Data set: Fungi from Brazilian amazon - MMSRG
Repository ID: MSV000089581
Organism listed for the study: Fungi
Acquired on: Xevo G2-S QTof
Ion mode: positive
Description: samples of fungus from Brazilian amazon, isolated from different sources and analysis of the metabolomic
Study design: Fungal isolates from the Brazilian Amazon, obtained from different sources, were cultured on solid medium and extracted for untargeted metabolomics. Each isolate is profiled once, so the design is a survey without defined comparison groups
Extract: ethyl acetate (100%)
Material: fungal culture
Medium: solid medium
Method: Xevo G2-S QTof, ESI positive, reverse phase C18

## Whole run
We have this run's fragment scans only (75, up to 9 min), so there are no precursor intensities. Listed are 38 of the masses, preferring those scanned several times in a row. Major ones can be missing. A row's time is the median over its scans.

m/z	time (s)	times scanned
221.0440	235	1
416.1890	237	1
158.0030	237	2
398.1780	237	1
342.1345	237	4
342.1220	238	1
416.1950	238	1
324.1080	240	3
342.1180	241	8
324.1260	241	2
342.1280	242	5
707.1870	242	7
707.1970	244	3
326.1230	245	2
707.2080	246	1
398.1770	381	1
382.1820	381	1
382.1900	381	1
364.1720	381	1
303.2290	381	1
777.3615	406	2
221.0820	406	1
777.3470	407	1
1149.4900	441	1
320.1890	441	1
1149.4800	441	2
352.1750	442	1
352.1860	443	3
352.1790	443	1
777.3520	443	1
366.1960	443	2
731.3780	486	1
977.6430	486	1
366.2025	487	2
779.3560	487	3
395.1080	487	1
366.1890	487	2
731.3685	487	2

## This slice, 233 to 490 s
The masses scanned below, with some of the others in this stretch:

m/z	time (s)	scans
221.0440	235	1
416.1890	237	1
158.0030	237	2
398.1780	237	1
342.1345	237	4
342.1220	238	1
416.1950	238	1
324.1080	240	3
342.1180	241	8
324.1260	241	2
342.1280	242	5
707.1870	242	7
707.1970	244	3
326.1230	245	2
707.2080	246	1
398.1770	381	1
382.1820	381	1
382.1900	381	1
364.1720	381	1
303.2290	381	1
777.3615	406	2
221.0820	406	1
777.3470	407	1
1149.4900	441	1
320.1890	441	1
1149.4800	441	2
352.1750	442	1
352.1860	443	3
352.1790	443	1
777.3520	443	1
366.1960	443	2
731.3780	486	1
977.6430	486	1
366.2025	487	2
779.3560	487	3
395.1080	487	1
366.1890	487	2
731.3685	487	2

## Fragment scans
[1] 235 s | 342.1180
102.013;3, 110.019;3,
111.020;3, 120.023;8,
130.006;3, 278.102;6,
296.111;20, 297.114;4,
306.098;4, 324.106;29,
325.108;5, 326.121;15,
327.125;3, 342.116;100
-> Tentative composition C15H20NO8+. A better scan would help confirm this. (p = 0.66).
Peak formulas, by exact mass:
  342.116 = precursor
  324.106 = C15H18NO7+
  306.098 = C15H16NO6+
  296.111 = C14H18NO6+
  278.102 = C14H16NO5+

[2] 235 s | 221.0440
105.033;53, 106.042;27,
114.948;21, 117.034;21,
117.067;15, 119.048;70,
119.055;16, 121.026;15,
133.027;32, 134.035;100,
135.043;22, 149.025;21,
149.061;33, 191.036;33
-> Tentative composition C11H9O5+. (p = 0.84).
Peak formulas, by exact mass:
  149.061 = C9H9O2+
  135.043 = C8H7O2+
  133.027 = C8H5O2+
  121.026 = C7H5O2+
  119.048 = C8H7O+
  117.034 = C8H5O+
  105.033 = C7H5O+
Candidates for C11H8O5 [M+H]+, with the chance of each:
  COc1cc2ccc(=O)oc2c2c1OCO2 0.21
  8-Methoxy-2-oxo-2H-chromene-3-carboxylic acid, COc1cccc2cc(C(=O)O)c(=O)oc12 0.07
  7-formyl-4-methoxy-1-benzofuran-2-carboxylic acid, COc1ccc(C=O)c2oc(C(=O)O)cc12 0.04
  something else 0.68

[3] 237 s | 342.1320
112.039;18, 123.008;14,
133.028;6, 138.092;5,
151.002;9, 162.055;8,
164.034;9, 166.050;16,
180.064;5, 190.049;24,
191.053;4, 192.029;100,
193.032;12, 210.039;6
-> Probably not a sample metabolite as such: calcium adduct ion, CaC13H24N3O5+. (p = 0.52)

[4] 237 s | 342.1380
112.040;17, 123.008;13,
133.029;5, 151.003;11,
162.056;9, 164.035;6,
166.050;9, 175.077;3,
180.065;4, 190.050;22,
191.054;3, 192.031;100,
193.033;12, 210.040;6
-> Probably not a sample metabolite as such: calcium adduct ion, CaC13H24N3O5+. (p = 0.52)

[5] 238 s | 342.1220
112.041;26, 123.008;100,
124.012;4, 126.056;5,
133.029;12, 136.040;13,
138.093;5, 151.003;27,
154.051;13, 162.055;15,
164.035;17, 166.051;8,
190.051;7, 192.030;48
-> Probably not a sample metabolite as such: calcium adduct ion, CaC14H24NO6+. (p = 0.54)

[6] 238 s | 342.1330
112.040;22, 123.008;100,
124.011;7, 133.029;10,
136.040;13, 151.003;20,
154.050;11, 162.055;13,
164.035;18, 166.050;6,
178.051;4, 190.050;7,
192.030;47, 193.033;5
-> Probably not a sample metabolite as such: calcium adduct ion, CaC13H24N3O5+. (p = 0.52)

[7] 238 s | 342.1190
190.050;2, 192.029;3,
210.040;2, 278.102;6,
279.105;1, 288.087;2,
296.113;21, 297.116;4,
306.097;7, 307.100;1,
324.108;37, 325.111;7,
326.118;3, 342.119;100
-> Tentative composition C15H20NO8+. (p = 0.71).
Peak formulas, by exact mass:
  342.119 = precursor
  324.108 = C15H18NO7+
  306.097 = C15H16NO6+
  296.113 = C14H18NO6+
  288.087 = C15H14NO5+
  278.102 = C14H16NO5+
  210.040 = C9H8NO5+
  192.029 = C9H6NO4+
  190.050 = C10H8NO3+

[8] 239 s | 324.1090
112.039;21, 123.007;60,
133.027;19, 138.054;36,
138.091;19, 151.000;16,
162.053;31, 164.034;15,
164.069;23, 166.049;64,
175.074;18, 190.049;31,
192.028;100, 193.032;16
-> Tentative composition C15H18NO7+. This ion alone may not settle the call. (p = 0.62).
Peak formulas, by exact mass:
  192.028 = C9H6NO4+
  190.049 = C10H8NO3+
  175.074 = C11H11O2+
  166.049 = C8H8NO3+
  164.069 = C9H10NO2+
  164.034 = C8H6NO3+
  162.053 = C9H8NO2+
  138.091 = C8H12NO+
  138.054 = C7H8NO2+
  133.027 = C8H5O2+
  112.039 = C5H6NO2+

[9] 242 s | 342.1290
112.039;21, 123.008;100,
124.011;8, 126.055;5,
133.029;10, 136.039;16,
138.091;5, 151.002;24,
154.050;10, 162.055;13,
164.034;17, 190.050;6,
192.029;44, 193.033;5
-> Probably not a sample metabolite as such: calcium adduct ion, CaC13H24N3O5+. (p = 0.52)

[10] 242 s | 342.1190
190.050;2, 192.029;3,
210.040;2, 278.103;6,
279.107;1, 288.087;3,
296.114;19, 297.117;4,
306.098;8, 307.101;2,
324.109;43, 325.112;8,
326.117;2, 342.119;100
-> Tentative composition C15H20NO8+. A better scan would help confirm this. (p = 0.70).
Peak formulas, by exact mass:
  342.119 = precursor
  324.109 = C15H18NO7+
  306.098 = C15H16NO6+
  296.114 = C14H18NO6+
  288.087 = C15H14NO5+
  278.103 = C14H16NO5+
  210.040 = C9H8NO5+
  192.029 = C9H6NO4+
  190.050 = C10H8NO3+

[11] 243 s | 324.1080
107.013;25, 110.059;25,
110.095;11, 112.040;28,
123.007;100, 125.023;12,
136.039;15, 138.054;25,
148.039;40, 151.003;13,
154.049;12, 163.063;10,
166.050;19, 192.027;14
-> Tentative composition C15H18NO7+. (p = 0.59).
Peak formulas, by exact mass:
  192.027 = C9H6NO4+
  166.050 = C8H8NO3+
  154.049 = C7H8NO3+
  148.039 = C8H6NO2+
  138.054 = C7H8NO2+
  136.039 = C7H6NO2+
  125.023 = C6H5O3+
  112.040 = C5H6NO2+
  110.095 = C7H12N+
  110.059 = C6H8NO+

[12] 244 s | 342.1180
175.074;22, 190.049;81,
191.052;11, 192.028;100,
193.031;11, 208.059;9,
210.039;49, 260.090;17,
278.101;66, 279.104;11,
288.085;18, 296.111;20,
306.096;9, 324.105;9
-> Ion C15H20NO8+, likely [M+H]+ of C15H19NO8; structure open. (p = 0.95).
Peak formulas, by exact mass:
  324.105 = C15H18NO7+
  306.096 = C15H16NO6+
  296.111 = C14H18NO6+
  288.085 = C15H14NO5+
  278.101 = C14H16NO5+
  260.090 = C14H14NO4+
  210.039 = C9H8NO5+
  208.059 = C10H10NO4+
  192.028 = C9H6NO4+
  190.049 = C10H8NO3+
  175.074 = C11H11O2+

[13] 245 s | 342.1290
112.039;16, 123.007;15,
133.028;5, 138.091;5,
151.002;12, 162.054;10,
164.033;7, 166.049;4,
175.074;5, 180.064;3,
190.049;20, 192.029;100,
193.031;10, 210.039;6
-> Probably not a sample metabolite as such: calcium adduct ion, CaC13H24N3O5+. (p = 0.52)

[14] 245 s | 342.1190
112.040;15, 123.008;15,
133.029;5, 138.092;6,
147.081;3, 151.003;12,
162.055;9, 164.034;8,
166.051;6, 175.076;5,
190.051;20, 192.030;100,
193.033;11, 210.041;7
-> Probably not a sample metabolite as such: calcium adduct ion, CaC14H24NO6+. (p = 0.54)

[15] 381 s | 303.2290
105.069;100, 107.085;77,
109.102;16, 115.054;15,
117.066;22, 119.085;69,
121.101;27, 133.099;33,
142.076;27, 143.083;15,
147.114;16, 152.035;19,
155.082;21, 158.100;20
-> Tentative composition C20H31O2+. (p = 0.86).
Peak formulas, by exact mass:
  133.099 = C10H13+
  121.101 = C9H13+
  119.085 = C9H11+
  115.054 = C9H7+
  109.102 = C8H13+
  107.085 = C8H11+
  105.069 = C8H9+
Candidates for C20H30O2 [M+H]+, with the chance of each:
  Stenbolone, CC1=CC2(C)C(CCC3C2CCC2(C)C(O)CCC32)CC1=O 0.11
  something else 0.89

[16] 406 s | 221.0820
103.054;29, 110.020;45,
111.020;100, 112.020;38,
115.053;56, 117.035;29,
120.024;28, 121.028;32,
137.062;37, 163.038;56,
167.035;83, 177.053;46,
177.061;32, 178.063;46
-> Tentative composition C12H13O4+. (p = 0.76).
Peak formulas, by exact mass:
  177.053 = C10H9O3+
  167.035 = C8H7O4+
  163.038 = C9H7O3+
  121.028 = C7H5O2+
  117.035 = C8H5O+
  115.053 = C9H7+
  103.054 = C8H7+

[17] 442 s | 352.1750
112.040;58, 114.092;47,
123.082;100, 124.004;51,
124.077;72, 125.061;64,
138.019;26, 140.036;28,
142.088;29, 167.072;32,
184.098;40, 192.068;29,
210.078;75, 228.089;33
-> Ion C18H26NO6+, likely [M+H]+ of C18H25NO6; structure open. (p = 0.96).
Peak formulas, by exact mass:
  210.078 = C10H12NO4+
  184.098 = C9H14NO3+
  138.019 = C6H4NO3+
  125.061 = C7H9O2+
  123.082 = C8H11O+
  114.092 = C6H12NO+
  112.040 = C5H6NO2+
Candidates for C18H25NO6 [M+H]+, with the chance of each:
  Demethyl-harzianic acid, CCCC=CC=CC(O)=C1C(=O)NC(CC(O)(C(=O)O)C(C)C)C1=O 0.49
  something else 0.51

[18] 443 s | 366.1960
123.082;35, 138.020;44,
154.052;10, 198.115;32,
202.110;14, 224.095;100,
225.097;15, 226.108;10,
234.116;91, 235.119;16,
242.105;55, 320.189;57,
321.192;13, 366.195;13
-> The ion is C19H28NO6+. Some main peaks are unassigned, so the spectrum may be mixed.

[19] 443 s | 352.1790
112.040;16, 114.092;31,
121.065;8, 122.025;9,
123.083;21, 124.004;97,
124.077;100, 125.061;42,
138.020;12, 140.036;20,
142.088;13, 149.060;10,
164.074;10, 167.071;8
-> Ion C18H26NO6+, likely [M+H]+ of C18H25NO6; structure open. A better scan would help confirm this. (p = 0.91).
Peak formulas, by exact mass:
  167.071 = C9H11O3+
  149.060 = C9H9O2+
  140.036 = C6H6NO3+
  138.020 = C6H4NO3+
  125.061 = C7H9O2+
  124.077 = C7H10NO+
  122.025 = C6H4NO2+
  121.065 = C8H9O+
  114.092 = C6H12NO+
  112.040 = C5H6NO2+
Candidates for C18H25NO6 [M+H]+, with the chance of each:
  Demethyl-harzianic acid, CCCC=CC=CC(O)=C1C(=O)NC(CC(O)(C(=O)O)C(C)C)C1=O 0.44
  something else 0.56

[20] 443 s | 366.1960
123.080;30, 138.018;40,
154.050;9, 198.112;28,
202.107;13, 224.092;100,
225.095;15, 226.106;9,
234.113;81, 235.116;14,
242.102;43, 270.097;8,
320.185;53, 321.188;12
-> Probably not a sample metabolite as such: calcium adduct ion, CaC15H36NO4S+. (p = 0.51)

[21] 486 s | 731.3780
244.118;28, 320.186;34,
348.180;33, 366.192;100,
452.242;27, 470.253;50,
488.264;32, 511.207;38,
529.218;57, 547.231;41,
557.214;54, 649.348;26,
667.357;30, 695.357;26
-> Tentative composition C38H55N2O12+. This ion alone may not settle the call. (p = 0.80).
Peak formulas, by exact mass:
  695.357 = C38H51N2O10+
  667.357 = C37H51N2O9+
  649.348 = C37H49N2O8+
  557.214 = C28H33N2O10+
  547.231 = C27H35N2O10+
  529.218 = C27H33N2O9+
  511.207 = C27H31N2O8+
  452.242 = C27H34NO5+
  366.192 = C19H28NO6+
  348.180 = C19H26NO5+
  320.186 = C18H26NO4+
  244.118 = C11H18NO5+

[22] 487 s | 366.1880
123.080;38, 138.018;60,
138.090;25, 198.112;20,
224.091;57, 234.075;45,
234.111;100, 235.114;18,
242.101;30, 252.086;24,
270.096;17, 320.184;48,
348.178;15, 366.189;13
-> Ion C19H28NO6+, likely [M+H]+ of C19H27NO6; structure open. (p = 0.96).
Peak formulas, by exact mass:
  366.189 = precursor
  348.178 = C19H26NO5+
  320.184 = C18H26NO4+
  270.096 = C12H16NO6+
  252.086 = C12H14NO5+
  242.101 = C11H16NO5+
  234.111 = C13H16NO3+
  234.075 = C12H12NO4+
  224.091 = C11H14NO4+
  198.112 = C10H16NO3+
  138.090 = C8H12NO+
  138.018 = C6H4NO3+
  123.080 = C8H11O+
Candidates for C19H27NO6 [M+H]+, with the chance of each:
  Harzianic acid, CCCC=CC=CC(O)=C1C(=O)C(CC(O)(C(=O)O)C(C)C)N(C)C1=O 0.29
  CCCC=CC=CC(O)=C1C(=O)NC(CC(O)(C(=O)O)C(C)CC)C1=O (in silico) 0.03
  something else 0.68

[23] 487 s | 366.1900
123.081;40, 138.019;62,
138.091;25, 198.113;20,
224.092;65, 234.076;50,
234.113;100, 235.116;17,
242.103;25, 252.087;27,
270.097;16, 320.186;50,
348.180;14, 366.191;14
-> Ion C19H28NO6+, likely [M+H]+ of C19H27NO6; structure open. (p = 0.96).
Peak formulas, by exact mass:
  366.191 = precursor
  348.180 = C19H26NO5+
  320.186 = C18H26NO4+
  270.097 = C12H16NO6+
  252.087 = C12H14NO5+
  242.103 = C11H16NO5+
  234.113 = C13H16NO3+
  234.076 = C12H12NO4+
  224.092 = C11H14NO4+
  198.113 = C10H16NO3+
  138.091 = C8H12NO+
  138.019 = C6H4NO3+
  123.081 = C8H11O+
Candidates for C19H27NO6 [M+H]+, with the chance of each:
  Harzianic acid, CCCC=CC=CC(O)=C1C(=O)C(CC(O)(C(=O)O)C(C)C)N(C)C1=O 0.29
  CCCC=CC=CC(O)=C1C(=O)NC(CC(O)(C(=O)O)C(C)CC)C1=O (in silico) 0.03
  something else 0.68

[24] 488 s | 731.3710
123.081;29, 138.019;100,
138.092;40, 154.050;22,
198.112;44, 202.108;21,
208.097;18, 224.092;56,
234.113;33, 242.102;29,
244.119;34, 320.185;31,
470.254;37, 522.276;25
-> Appears at about the same time as scan 22, and the two masses fit one molecule, C19H27NO6, as [M+H]+ there and [2M+H]+ here. The ion is then C38H55N2O12+.
Peak formulas, by exact mass:
  320.185 = C18H26NO4+
  244.119 = C11H18NO5+
  242.102 = C11H16NO5+
  234.113 = C13H16NO3+
  224.092 = C11H14NO4+
  208.097 = C11H14NO3+
  202.108 = C9H16NO4+
  198.112 = C10H16NO3+
  154.050 = C7H8NO3+
  138.092 = C8H12NO+
  138.019 = C6H4NO3+
  123.081 = C8H11O+

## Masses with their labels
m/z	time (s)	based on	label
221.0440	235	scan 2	tentatively C11H9O5+
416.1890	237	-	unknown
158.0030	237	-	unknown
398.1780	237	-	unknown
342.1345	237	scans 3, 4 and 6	probably a calcium adduct ion
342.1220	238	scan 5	probably a calcium adduct ion
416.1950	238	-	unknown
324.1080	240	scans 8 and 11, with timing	probably [M+H-H2O]+ of the molecule that gives 342.1180 (C15H19NO8)
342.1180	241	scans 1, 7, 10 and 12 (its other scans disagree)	probably C15H19NO8 [M+H]+
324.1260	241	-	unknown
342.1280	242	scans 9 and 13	probably a calcium adduct ion
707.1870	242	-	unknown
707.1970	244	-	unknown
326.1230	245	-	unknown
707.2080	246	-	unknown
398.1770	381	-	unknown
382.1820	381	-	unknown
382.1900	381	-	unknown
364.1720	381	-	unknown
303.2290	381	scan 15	tentatively C20H31O2+
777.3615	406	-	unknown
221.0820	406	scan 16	tentatively C12H13O4+
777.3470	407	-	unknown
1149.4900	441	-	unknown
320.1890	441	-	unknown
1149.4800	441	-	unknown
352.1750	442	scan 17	probably C18H25NO6 [M+H]+
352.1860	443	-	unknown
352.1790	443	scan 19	probably C18H25NO6 [M+H]+
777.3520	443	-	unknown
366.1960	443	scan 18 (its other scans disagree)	probably C19H28NO6+ (the spectrum may be mixed)
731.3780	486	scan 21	tentatively C38H55N2O12+
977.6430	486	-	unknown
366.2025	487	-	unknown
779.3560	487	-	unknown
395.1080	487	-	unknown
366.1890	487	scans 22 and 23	probably C19H27NO6 [M+H]+
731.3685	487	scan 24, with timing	probably [2M+H]+ of the molecule that gives 366.1890 (C19H27NO6)

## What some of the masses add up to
- At 241 s, 2 masses probably come from one molecule, C15H19NO8: 342.1180 [M+H]+ and 324.1080 [M+H-H2O]+.
- At 487 s, 2 masses probably come from one molecule, C19H27NO6: 366.1890 [M+H]+ and 731.3685 [2M+H]+.